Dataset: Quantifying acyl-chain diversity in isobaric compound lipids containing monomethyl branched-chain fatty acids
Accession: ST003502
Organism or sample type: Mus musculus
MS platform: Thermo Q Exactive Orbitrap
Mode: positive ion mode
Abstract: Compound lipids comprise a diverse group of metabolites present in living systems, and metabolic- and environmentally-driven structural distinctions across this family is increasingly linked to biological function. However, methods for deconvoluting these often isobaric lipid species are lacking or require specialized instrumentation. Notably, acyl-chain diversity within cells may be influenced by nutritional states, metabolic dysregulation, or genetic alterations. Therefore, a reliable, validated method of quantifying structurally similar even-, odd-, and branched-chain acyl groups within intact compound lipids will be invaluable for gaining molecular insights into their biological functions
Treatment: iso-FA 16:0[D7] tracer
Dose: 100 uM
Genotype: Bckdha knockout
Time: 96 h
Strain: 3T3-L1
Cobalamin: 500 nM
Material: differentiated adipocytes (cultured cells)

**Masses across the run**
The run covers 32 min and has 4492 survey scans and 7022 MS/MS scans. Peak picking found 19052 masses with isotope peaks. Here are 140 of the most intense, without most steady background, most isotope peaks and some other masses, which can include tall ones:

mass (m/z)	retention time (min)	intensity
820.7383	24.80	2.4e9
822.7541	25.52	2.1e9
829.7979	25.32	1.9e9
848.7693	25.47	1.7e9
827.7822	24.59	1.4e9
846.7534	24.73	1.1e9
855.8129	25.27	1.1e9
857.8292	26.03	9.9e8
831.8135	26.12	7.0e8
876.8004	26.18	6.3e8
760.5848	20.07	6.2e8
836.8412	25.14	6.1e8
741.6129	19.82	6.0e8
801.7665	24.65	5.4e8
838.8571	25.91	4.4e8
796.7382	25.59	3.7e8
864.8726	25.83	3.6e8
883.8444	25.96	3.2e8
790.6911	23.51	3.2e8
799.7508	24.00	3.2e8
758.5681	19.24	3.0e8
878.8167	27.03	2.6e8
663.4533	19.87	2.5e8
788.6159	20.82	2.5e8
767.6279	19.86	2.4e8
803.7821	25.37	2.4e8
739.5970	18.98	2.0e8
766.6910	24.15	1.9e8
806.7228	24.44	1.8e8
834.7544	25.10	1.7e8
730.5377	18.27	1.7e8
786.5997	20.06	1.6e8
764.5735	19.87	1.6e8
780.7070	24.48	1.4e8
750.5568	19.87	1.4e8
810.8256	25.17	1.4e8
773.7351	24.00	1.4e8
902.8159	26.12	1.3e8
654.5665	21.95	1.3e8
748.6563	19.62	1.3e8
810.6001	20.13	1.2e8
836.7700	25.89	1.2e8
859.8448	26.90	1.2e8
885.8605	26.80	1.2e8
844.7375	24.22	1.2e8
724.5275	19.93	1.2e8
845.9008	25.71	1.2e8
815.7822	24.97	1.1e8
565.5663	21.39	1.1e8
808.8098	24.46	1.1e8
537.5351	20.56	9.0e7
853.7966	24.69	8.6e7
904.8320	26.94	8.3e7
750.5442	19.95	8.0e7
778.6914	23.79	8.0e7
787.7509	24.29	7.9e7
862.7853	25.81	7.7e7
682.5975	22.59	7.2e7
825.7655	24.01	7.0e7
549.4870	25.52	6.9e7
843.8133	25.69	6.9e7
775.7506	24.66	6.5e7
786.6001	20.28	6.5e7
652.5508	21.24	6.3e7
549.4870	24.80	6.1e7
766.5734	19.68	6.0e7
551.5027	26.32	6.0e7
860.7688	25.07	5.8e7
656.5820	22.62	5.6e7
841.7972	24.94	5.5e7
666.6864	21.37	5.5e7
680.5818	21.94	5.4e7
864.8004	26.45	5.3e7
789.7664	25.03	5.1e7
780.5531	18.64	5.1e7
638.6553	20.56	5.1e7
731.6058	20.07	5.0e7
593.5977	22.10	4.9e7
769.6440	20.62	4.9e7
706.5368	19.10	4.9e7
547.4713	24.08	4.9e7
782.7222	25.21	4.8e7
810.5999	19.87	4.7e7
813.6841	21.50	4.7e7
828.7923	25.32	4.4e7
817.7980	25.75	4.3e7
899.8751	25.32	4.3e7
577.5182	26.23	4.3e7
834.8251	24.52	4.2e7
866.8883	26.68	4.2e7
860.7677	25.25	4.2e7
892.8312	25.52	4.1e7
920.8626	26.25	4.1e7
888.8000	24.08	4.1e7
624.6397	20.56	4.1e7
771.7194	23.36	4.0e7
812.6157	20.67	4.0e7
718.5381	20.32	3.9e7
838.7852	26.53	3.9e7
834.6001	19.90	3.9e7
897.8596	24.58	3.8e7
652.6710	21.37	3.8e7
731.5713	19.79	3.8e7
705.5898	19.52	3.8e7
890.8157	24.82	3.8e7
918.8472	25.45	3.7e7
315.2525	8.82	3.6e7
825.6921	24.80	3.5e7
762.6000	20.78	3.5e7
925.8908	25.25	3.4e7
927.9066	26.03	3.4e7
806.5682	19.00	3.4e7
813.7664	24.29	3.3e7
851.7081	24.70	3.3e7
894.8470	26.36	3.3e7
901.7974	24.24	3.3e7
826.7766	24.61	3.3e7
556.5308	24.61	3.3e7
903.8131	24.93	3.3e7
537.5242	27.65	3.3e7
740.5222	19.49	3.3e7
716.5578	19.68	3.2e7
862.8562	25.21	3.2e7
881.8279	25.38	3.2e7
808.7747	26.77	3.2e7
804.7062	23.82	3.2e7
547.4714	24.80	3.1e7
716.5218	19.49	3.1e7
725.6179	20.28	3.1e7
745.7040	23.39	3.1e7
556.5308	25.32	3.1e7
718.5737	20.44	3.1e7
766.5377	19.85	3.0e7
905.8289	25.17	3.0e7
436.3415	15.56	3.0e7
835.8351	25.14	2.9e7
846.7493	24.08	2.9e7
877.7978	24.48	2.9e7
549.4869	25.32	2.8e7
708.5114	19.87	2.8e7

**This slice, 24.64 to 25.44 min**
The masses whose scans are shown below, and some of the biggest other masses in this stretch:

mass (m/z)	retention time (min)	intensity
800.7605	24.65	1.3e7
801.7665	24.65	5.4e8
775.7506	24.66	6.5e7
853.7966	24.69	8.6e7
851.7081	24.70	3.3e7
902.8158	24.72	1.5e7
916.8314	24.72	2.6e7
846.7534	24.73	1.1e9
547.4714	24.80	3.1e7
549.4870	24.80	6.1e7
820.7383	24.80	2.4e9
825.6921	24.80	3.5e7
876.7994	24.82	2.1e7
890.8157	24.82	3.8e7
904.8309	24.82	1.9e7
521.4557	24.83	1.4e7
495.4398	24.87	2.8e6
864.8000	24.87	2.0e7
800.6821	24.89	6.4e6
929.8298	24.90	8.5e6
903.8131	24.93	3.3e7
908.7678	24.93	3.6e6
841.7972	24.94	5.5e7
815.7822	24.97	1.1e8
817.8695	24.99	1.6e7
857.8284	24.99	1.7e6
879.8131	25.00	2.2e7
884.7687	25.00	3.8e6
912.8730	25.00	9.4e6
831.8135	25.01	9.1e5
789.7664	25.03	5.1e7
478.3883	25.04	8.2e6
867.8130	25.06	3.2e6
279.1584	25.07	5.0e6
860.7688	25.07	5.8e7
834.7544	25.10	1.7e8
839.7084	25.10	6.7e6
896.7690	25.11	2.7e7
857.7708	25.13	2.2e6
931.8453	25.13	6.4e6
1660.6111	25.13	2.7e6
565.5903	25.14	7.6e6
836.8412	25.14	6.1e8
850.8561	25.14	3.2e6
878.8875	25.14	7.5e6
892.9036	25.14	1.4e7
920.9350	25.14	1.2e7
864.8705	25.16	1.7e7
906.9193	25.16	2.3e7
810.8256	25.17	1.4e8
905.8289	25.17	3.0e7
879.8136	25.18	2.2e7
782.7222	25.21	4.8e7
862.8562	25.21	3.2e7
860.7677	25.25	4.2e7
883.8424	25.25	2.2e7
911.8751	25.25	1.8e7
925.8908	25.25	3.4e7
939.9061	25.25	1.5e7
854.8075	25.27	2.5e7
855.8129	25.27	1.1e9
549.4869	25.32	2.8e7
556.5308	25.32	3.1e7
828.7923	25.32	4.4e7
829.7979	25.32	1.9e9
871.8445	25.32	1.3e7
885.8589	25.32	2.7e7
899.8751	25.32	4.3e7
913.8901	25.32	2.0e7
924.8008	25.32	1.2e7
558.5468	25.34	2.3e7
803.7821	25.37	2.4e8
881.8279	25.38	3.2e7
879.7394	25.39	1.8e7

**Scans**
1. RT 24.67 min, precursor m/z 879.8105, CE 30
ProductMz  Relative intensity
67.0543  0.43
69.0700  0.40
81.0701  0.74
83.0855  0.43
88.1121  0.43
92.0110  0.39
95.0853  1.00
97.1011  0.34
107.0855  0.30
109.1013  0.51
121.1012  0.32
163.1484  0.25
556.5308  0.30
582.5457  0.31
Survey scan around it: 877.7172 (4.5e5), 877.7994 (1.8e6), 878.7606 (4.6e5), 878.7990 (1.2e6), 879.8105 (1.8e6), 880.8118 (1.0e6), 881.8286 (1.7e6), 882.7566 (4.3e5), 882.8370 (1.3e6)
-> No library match. No confident formula. Low-mass fragments fit 121.1012 C9H13+, 109.1013 C8H13+, 107.0855 C8H11+, 97.1011 C7H13+, 95.0853 C7H11+, 88.1121 C5H14N+, 83.0855 C6H11+, 81.0701 C6H9+, 69.0700 C5H9+, 67.0543 C5H7+.

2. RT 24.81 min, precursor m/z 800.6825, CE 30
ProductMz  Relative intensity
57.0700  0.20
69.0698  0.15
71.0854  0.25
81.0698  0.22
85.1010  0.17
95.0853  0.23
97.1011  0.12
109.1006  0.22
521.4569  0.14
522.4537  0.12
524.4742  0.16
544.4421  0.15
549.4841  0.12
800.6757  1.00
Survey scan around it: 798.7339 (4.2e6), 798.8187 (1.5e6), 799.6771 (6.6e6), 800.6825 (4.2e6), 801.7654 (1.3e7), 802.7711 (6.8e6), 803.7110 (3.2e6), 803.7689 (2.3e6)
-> Best ion formula, uncertain: C49H92NaO6+.

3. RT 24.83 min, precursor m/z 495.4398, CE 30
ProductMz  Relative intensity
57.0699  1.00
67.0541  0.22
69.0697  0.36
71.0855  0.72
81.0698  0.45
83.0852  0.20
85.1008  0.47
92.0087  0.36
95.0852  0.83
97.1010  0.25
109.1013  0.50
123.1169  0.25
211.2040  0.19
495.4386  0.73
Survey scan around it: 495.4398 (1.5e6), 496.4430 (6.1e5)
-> Composition C31H59O4+; not identified further. Likely class: Glycerolipids.
Assigned peaks: 57.0699: C4H9+; 67.0541: C5H7+; 69.0697: C5H9+; 71.0855: C5H11+; 81.0698: C6H9+; 83.0852: C6H11+; 85.1008: C6H13+; 95.0852: C7H11+; 97.1010: C7H13+; 109.1013: C8H13+; 123.1169: C9H15+; 495.4386: C31H59O4+ (precursor)

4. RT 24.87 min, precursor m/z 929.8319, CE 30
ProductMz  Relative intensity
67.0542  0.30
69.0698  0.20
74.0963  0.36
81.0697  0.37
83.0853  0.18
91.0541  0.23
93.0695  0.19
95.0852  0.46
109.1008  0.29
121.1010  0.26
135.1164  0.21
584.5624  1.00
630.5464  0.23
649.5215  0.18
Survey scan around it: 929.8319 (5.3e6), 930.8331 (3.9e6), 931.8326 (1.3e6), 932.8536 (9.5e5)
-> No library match. No confident formula. Low-mass fragments fit 135.1164 C10H15+, 121.1010 C9H13+, 109.1008 C8H13+, 95.0852 C7H11+, 93.0695 C7H9+, 91.0541 C7H7+, 83.0853 C6H11+, 81.0697 C6H9+, 74.0963 C4H12N+, 69.0698 C5H9+, 67.0542 C5H7+.

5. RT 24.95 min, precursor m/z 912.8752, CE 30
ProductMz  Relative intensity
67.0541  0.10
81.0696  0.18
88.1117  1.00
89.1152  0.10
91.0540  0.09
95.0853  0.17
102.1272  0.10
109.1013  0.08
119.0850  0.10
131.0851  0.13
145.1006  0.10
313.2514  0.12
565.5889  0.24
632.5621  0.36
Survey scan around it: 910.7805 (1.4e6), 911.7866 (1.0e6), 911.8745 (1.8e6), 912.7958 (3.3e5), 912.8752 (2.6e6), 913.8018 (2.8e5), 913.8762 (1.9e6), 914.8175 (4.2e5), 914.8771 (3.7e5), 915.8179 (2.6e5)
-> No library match. No confident formula. Low-mass fragments fit 145.1006 C11H13+, 131.0851 C10H11+, 119.0850 C9H11+, 109.1013 C8H13+, 102.1272 C6H16N+, 95.0853 C7H11+, 91.0540 C7H7+, 88.1117 C5H14N+, 81.0696 C6H9+, 67.0541 C5H7+.

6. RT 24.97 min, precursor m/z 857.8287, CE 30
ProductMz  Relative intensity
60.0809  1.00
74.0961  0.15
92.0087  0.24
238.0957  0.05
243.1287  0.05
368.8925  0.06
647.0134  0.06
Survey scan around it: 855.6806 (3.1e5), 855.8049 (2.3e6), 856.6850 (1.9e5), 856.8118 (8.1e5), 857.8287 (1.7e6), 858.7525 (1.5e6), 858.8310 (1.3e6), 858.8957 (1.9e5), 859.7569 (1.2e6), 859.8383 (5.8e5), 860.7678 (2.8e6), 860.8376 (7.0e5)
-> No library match. No confident formula. Low-mass fragments fit 74.0961 C4H12N+, 60.0809 C3H10N+.

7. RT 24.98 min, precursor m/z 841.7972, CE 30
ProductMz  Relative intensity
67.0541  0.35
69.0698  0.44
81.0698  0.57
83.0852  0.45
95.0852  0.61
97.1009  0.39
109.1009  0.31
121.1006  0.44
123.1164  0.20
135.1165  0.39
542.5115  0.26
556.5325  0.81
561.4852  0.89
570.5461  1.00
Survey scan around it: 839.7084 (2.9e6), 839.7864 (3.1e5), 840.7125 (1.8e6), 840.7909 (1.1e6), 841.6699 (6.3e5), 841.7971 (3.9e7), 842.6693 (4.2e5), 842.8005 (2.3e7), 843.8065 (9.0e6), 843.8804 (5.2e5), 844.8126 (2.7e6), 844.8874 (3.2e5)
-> Best ion formula, uncertain: C54H106NaO4+. Another ion of the same compound would help confirm this.
Assigned peaks: 67.0541: C5H7+; 69.0698: C5H9+; 81.0698: C6H9+; 83.0852: C6H11+; 95.0852: C7H11+; 97.1009: C7H13+; 109.1009: C8H13+; 121.1006: C9H13+; 123.1164: C9H15+; 135.1165: C10H15+; 561.4852: C34H66NaO4+

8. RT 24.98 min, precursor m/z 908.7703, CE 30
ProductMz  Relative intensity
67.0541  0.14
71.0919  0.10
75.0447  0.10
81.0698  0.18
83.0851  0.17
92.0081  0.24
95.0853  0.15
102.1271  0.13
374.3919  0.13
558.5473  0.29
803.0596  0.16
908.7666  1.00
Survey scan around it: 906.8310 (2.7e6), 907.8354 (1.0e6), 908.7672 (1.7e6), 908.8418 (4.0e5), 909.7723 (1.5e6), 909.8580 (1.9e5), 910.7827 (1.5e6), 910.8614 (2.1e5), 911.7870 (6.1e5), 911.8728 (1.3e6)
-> Best ion formula, uncertain: C58H102NO6+.

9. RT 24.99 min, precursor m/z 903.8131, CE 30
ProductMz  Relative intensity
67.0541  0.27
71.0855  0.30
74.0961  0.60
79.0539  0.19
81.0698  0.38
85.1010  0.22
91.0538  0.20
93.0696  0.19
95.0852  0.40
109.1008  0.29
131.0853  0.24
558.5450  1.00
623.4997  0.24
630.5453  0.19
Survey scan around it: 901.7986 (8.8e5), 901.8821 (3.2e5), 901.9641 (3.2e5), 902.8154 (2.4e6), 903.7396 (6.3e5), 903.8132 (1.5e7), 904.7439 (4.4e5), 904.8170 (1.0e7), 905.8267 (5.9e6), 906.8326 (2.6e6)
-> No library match. No confident formula. Low-mass fragments fit 131.0853 C10H11+, 109.1008 C8H13+, 95.0852 C7H11+, 93.0696 C7H9+, 91.0538 C7H7+, 85.1010 C6H13+, 81.0698 C6H9+, 79.0539 C6H7+, 74.0961 C4H12N+, 71.0855 C5H11+, 67.0541 C5H7+.

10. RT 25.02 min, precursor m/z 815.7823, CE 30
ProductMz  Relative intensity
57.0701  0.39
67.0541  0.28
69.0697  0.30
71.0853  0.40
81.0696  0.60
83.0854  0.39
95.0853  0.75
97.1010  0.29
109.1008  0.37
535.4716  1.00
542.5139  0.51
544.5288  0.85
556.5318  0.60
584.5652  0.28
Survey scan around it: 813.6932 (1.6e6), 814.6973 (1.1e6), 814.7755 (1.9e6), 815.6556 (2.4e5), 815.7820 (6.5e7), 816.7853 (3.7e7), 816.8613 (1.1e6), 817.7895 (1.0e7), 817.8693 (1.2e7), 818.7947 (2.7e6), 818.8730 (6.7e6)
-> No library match. No confident formula. Low-mass fragments fit 109.1008 C8H13+, 97.1010 C7H13+, 95.0853 C7H11+, 83.0854 C6H11+, 81.0696 C6H9+, 71.0853 C5H11+, 69.0697 C5H9+, 67.0541 C5H7+, 57.0701 C4H9+.

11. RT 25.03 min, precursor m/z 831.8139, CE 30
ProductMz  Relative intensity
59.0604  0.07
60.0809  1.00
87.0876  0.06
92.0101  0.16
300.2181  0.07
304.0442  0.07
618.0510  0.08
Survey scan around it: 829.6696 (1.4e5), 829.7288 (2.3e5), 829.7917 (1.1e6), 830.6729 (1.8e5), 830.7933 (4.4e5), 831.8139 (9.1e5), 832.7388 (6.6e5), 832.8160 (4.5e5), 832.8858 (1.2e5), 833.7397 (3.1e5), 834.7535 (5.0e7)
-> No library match. No confident formula. Low-mass fragments fit 60.0809 C3H10N+, 59.0604 C2H7N2+.

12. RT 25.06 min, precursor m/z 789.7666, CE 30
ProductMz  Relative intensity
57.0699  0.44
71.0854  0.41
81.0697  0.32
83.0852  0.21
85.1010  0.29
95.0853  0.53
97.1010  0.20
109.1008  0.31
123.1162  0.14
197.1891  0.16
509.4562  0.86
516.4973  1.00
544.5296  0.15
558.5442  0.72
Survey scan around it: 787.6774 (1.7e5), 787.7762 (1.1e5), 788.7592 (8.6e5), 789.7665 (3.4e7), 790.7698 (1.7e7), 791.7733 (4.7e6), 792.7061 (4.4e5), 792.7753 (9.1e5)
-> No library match. No confident formula. Low-mass fragments fit 123.1162 C9H15+, 109.1008 C8H13+, 97.1010 C7H13+, 95.0853 C7H11+, 85.1010 C6H13+, 83.0852 C6H11+, 81.0697 C6H9+, 71.0854 C5H11+, 57.0699 C4H9+.

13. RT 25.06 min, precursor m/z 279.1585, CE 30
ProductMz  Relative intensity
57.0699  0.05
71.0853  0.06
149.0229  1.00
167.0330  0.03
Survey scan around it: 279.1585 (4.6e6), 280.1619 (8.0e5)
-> Tentatively MEHP, CCCCC(CC)COC(=O)c1ccccc1C(=O)O (C16H22O4, [M+H]+). Likely class: Benzene and substituted derivatives.
Assigned peaks: 57.0699: C4H9+; 71.0853: C5H11+; 149.0229: C8H5O3+
Structure candidates for C16H22O4 [M+H]+, most likely first: MEHP, CCCCC(CC)COC(=O)c1ccccc1C(=O)O, p=0.66; Octyl hydrogen phthalate, CCCCCCCCOC(=O)c1ccccc1C(=O)O, p=0.04; not listed, p=0.30

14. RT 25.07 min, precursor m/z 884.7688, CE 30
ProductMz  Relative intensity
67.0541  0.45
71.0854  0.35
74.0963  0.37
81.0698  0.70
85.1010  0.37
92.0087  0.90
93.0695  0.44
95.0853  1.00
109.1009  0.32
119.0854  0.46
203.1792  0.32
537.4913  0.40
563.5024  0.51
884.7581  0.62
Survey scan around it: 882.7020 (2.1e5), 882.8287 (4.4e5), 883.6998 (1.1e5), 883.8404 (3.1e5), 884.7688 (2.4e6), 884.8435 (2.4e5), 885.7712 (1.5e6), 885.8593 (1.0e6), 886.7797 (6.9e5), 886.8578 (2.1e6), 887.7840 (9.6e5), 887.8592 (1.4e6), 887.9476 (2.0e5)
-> Composition C56H102NO6+; not identified further. Likely class: Glycerolipids.
Assigned peaks: 67.0541: C5H7+; 71.0854: C5H11+; 81.0698: C6H9+; 85.1010: C6H13+; 93.0695: C7H9+; 95.0853: C7H11+; 109.1009: C8H13+; 119.0854: C9H11+; 203.1792: C15H23+; 563.5024: C36H67O4+; 884.7581: C56H102NO6+ (precursor)

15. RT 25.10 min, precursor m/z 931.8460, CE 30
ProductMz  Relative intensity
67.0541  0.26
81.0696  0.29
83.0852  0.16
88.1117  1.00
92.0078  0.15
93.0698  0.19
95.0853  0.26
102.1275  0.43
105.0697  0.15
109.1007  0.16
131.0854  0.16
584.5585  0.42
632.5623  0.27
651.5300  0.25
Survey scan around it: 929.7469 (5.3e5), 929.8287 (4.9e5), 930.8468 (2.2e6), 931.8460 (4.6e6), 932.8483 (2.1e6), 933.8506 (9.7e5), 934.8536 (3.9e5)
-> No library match. No confident formula. Low-mass fragments fit 131.0854 C10H11+, 109.1007 C8H13+, 105.0697 C8H9+, 102.1275 C6H16N+, 95.0853 C7H11+, 93.0698 C7H9+, 88.1117 C5H14N+, 83.0852 C6H11+, 81.0696 C6H9+, 67.0541 C5H7+.

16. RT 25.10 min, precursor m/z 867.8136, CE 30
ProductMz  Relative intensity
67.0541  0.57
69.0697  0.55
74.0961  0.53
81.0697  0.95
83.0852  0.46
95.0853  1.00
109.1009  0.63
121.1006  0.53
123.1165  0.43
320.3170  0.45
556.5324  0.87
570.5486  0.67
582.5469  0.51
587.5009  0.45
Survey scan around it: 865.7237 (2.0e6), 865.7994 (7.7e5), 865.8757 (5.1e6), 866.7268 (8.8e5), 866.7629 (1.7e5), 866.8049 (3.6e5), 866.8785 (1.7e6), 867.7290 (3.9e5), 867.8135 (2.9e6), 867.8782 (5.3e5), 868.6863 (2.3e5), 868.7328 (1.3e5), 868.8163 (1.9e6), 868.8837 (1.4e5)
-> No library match. No confident formula. Low-mass fragments fit 123.1165 C9H15+, 121.1006 C9H13+, 109.1009 C8H13+, 95.0853 C7H11+, 83.0852 C6H11+, 81.0697 C6H9+, 74.0961 C4H12N+, 69.0697 C5H9+, 67.0541 C5H7+.

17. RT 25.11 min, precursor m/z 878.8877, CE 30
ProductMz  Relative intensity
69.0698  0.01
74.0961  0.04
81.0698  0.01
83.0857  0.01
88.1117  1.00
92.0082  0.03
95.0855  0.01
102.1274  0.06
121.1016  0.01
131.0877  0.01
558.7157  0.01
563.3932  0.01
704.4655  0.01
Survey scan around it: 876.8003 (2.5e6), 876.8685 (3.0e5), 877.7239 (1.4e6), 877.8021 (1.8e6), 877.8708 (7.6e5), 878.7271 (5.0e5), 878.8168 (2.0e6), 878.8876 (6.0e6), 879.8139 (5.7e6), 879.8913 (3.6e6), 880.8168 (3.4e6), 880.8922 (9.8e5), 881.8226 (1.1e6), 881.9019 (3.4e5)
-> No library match. No confident formula. Low-mass fragments fit 102.1274 C6H16N+, 88.1117 C5H14N+.

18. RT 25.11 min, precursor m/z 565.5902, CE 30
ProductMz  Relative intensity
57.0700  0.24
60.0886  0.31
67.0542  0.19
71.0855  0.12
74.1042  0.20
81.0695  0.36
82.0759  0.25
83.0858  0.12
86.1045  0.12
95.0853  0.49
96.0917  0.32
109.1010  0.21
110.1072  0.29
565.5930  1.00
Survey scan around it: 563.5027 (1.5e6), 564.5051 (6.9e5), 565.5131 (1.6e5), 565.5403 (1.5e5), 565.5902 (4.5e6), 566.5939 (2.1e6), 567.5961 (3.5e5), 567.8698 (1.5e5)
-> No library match. No confident formula. Low-mass fragments fit 109.1010 C8H13+, 95.0853 C7H11+, 83.0858 C6H11+, 81.0695 C6H9+, 71.0855 C5H11+, 67.0542 C5H7+, 57.0700 C4H9+.

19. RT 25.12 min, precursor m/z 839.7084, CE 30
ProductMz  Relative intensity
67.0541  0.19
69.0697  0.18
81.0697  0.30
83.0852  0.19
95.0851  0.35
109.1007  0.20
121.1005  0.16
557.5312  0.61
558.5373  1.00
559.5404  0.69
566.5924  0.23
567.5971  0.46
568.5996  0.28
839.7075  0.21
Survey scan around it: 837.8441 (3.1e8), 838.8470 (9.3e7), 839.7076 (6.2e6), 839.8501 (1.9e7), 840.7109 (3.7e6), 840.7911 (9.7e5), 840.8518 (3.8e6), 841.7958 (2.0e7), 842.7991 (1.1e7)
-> Best ion formula, uncertain: C52H96NaO6+. The spectrum may be mixed.
Assigned peaks: 67.0541: C5H7+; 69.0697: C5H9+; 81.0697: C6H9+; 83.0852: C6H11+; 95.0851: C7H11+; 109.1007: C8H13+; 121.1005: C9H13+; 558.5373: C38H70O2+•; 559.5404: C36H72NaO2+; 839.7075: C52H96NaO6+ (precursor)

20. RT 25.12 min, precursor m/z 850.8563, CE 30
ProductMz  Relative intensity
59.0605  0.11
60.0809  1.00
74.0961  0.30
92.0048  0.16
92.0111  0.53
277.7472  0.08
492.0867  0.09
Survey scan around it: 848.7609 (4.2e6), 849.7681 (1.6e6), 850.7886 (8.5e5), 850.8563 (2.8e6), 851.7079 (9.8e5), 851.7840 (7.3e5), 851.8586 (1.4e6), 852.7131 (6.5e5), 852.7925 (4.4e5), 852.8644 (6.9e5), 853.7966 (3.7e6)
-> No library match. No confident formula. Low-mass fragments fit 74.0961 C4H12N+, 60.0809 C3H10N+, 59.0605 C2H7N2+.

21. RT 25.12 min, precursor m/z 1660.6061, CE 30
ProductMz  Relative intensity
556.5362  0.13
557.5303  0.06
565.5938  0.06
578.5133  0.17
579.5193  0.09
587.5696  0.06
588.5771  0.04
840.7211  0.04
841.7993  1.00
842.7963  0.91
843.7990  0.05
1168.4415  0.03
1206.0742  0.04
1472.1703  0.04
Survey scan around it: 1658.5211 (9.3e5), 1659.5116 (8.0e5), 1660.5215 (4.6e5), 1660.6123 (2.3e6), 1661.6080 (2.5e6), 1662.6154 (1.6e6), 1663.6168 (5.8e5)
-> Best ion formula, uncertain: C108H212NaO8+. Another ion of the same compound would help confirm this. Some main peaks are unassigned, so the spectrum may be mixed.

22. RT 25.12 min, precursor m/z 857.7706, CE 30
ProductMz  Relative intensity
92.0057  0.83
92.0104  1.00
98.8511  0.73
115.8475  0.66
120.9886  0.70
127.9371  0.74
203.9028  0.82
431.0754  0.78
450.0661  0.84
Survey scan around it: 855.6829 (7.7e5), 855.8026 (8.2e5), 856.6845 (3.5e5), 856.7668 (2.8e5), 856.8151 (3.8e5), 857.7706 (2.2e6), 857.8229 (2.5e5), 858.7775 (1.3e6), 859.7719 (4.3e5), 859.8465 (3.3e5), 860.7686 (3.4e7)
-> Best ion formula, uncertain: C54H106KO4+. Another ion of the same compound would help confirm this. Some main peaks are unassigned, so the spectrum may be mixed.

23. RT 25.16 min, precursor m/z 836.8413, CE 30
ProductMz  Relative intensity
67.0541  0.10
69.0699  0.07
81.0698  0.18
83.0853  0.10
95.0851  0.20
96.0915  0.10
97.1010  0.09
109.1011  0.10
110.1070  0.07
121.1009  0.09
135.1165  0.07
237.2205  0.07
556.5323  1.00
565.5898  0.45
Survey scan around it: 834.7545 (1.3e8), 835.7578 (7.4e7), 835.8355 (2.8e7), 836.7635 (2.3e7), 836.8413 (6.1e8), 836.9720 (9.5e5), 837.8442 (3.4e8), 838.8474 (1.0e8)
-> Elutes with scan 22, and together they fit one molecule, C54H106O4, as [M+K]+ there and [M+NH4]+ here. So this ion is probably C54H110NO4+.

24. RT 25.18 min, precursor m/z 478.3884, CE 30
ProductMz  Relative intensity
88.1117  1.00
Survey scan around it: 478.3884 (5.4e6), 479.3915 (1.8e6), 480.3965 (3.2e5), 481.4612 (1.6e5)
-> Best ion formula, uncertain: C29H52NO4+. Likely class: Steroids and steroid derivatives. A better scan would help confirm this.
Assigned peaks: 88.1117: C5H14N+

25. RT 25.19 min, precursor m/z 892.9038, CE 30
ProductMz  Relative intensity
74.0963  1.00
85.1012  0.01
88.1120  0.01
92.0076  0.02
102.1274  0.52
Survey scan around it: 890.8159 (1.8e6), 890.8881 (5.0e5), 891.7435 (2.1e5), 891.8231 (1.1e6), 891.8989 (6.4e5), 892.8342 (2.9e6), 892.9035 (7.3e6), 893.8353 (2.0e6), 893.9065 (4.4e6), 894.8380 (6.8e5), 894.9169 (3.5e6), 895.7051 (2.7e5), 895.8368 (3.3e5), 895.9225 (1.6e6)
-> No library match. No confident formula. Low-mass fragments fit 102.1274 C6H16N+, 74.0963 C4H12N+.

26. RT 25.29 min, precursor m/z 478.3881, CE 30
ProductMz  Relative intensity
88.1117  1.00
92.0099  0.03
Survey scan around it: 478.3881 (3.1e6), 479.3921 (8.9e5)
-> Best ion formula, uncertain: C29H52NO4+. Likely class: Steroids and steroid derivatives. A better scan would help confirm this.
Assigned peaks: 88.1117: C5H14N+

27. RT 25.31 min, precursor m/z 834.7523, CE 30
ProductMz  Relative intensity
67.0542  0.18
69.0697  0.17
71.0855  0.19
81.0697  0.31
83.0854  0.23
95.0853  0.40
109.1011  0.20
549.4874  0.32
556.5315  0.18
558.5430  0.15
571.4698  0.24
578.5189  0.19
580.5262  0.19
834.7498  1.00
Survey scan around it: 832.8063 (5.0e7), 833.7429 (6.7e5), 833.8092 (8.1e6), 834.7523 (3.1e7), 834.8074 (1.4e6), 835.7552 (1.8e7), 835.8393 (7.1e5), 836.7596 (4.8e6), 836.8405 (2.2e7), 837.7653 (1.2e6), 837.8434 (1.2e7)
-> Composition C52H100NO6+; not identified further. Likely class: Glycerolipids.
Assigned peaks: 67.0542: C5H7+; 69.0697: C5H9+; 71.0855: C5H11+; 81.0697: C6H9+; 83.0854: C6H11+; 95.0853: C7H11+; 109.1011: C8H13+; 549.4874: C35H65O4+; 558.5430: C34H72NO4+; 834.7498: C52H100NO6+ (precursor)

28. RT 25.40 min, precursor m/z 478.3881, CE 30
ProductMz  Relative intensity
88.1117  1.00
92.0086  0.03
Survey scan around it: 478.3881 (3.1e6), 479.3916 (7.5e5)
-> Best ion formula, uncertain: C29H52NO4+. A better scan would help confirm this.
Assigned peaks: 88.1117: C5H14N+

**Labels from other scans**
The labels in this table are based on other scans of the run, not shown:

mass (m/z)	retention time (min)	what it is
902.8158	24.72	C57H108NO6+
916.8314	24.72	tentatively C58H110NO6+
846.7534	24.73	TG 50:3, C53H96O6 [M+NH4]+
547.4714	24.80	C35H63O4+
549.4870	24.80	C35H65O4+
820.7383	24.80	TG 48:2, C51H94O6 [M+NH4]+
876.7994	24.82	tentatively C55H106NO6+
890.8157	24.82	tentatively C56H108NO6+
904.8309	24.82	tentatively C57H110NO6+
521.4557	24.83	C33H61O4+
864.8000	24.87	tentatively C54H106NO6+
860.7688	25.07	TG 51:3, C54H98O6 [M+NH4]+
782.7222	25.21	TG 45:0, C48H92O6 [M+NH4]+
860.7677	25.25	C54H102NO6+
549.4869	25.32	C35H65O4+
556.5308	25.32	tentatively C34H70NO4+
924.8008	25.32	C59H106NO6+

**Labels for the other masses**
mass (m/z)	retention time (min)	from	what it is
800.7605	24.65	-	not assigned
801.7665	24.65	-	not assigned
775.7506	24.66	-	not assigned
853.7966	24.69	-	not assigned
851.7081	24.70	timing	probably [M+Na]+ of the molecule that gives 846.7534 (TG 50:3)
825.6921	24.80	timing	probably [M+Na]+ of the molecule that gives 820.7383 (TG 48:2)
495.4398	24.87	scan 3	C31H59O4+
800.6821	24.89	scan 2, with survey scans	probably an isotope peak of 799.6772
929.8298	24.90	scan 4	not assigned
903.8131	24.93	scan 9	not assigned
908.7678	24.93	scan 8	tentatively C58H102NO6+
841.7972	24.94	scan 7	tentatively C54H106NaO4+
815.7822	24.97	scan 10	not assigned
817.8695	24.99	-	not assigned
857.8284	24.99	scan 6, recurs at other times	not assigned (perhaps background, or a peak's tail)
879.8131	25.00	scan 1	not assigned
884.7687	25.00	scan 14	C56H102NO6+
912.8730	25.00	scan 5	not assigned
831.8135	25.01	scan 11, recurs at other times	not assigned (perhaps background, or a peak's tail)
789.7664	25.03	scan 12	not assigned
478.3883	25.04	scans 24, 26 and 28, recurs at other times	tentatively C29H52NO4+ (perhaps background, or a peak's tail)
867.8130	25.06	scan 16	not assigned
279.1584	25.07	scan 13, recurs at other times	tentatively MEHP, C16H22O4 [M+H]+, usually a lab contaminant (perhaps background, or a peak's tail)
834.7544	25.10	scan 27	C52H100NO6+
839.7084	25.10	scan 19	tentatively C52H96NaO6+ (the spectrum may be mixed)
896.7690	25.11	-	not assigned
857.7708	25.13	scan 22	tentatively C54H106KO4+ (the spectrum may be mixed), which with 836.8412 and 1660.6111 fits [M+K]+ of C54H106O4
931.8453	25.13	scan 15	not assigned
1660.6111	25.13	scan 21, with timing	probably [2M+Na]+ of the molecule that gives 857.7708 (tentatively C54H106O4)
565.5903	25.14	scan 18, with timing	probably an in-source fragment of the molecule that gives 836.8412 (tentatively C54H110NO4+)
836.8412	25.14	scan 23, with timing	probably [M+NH4]+ of the molecule that gives 857.7708 (tentatively C54H106O4)
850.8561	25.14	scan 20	not assigned
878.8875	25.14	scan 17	not assigned
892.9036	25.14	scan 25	not assigned
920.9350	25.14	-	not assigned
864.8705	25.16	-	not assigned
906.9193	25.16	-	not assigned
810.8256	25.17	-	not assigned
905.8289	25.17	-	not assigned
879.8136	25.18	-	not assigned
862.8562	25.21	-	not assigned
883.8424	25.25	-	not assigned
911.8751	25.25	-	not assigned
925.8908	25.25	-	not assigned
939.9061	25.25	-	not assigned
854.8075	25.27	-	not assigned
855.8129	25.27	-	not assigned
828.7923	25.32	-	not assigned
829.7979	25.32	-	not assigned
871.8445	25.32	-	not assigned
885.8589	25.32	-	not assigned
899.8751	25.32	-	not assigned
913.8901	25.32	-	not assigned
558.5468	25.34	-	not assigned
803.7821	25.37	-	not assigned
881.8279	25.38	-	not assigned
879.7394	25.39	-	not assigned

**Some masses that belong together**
- At 24.73 min, 2 masses probably come from one molecule, TG 50:3 (C53H96O6): 846.7534 [M+NH4]+ and 851.7081 [M+Na]+.
- At 24.80 min, 2 masses probably come from one molecule, TG 48:2 (C51H94O6): 820.7383 [M+NH4]+ and 825.6921 [M+Na]+.
- At 25.13 min, 3 masses probably come from one molecule, C54H106O4: 857.7708 [M+K]+, 836.8412 [M+NH4]+ and 1660.6111 [2M+Na]+.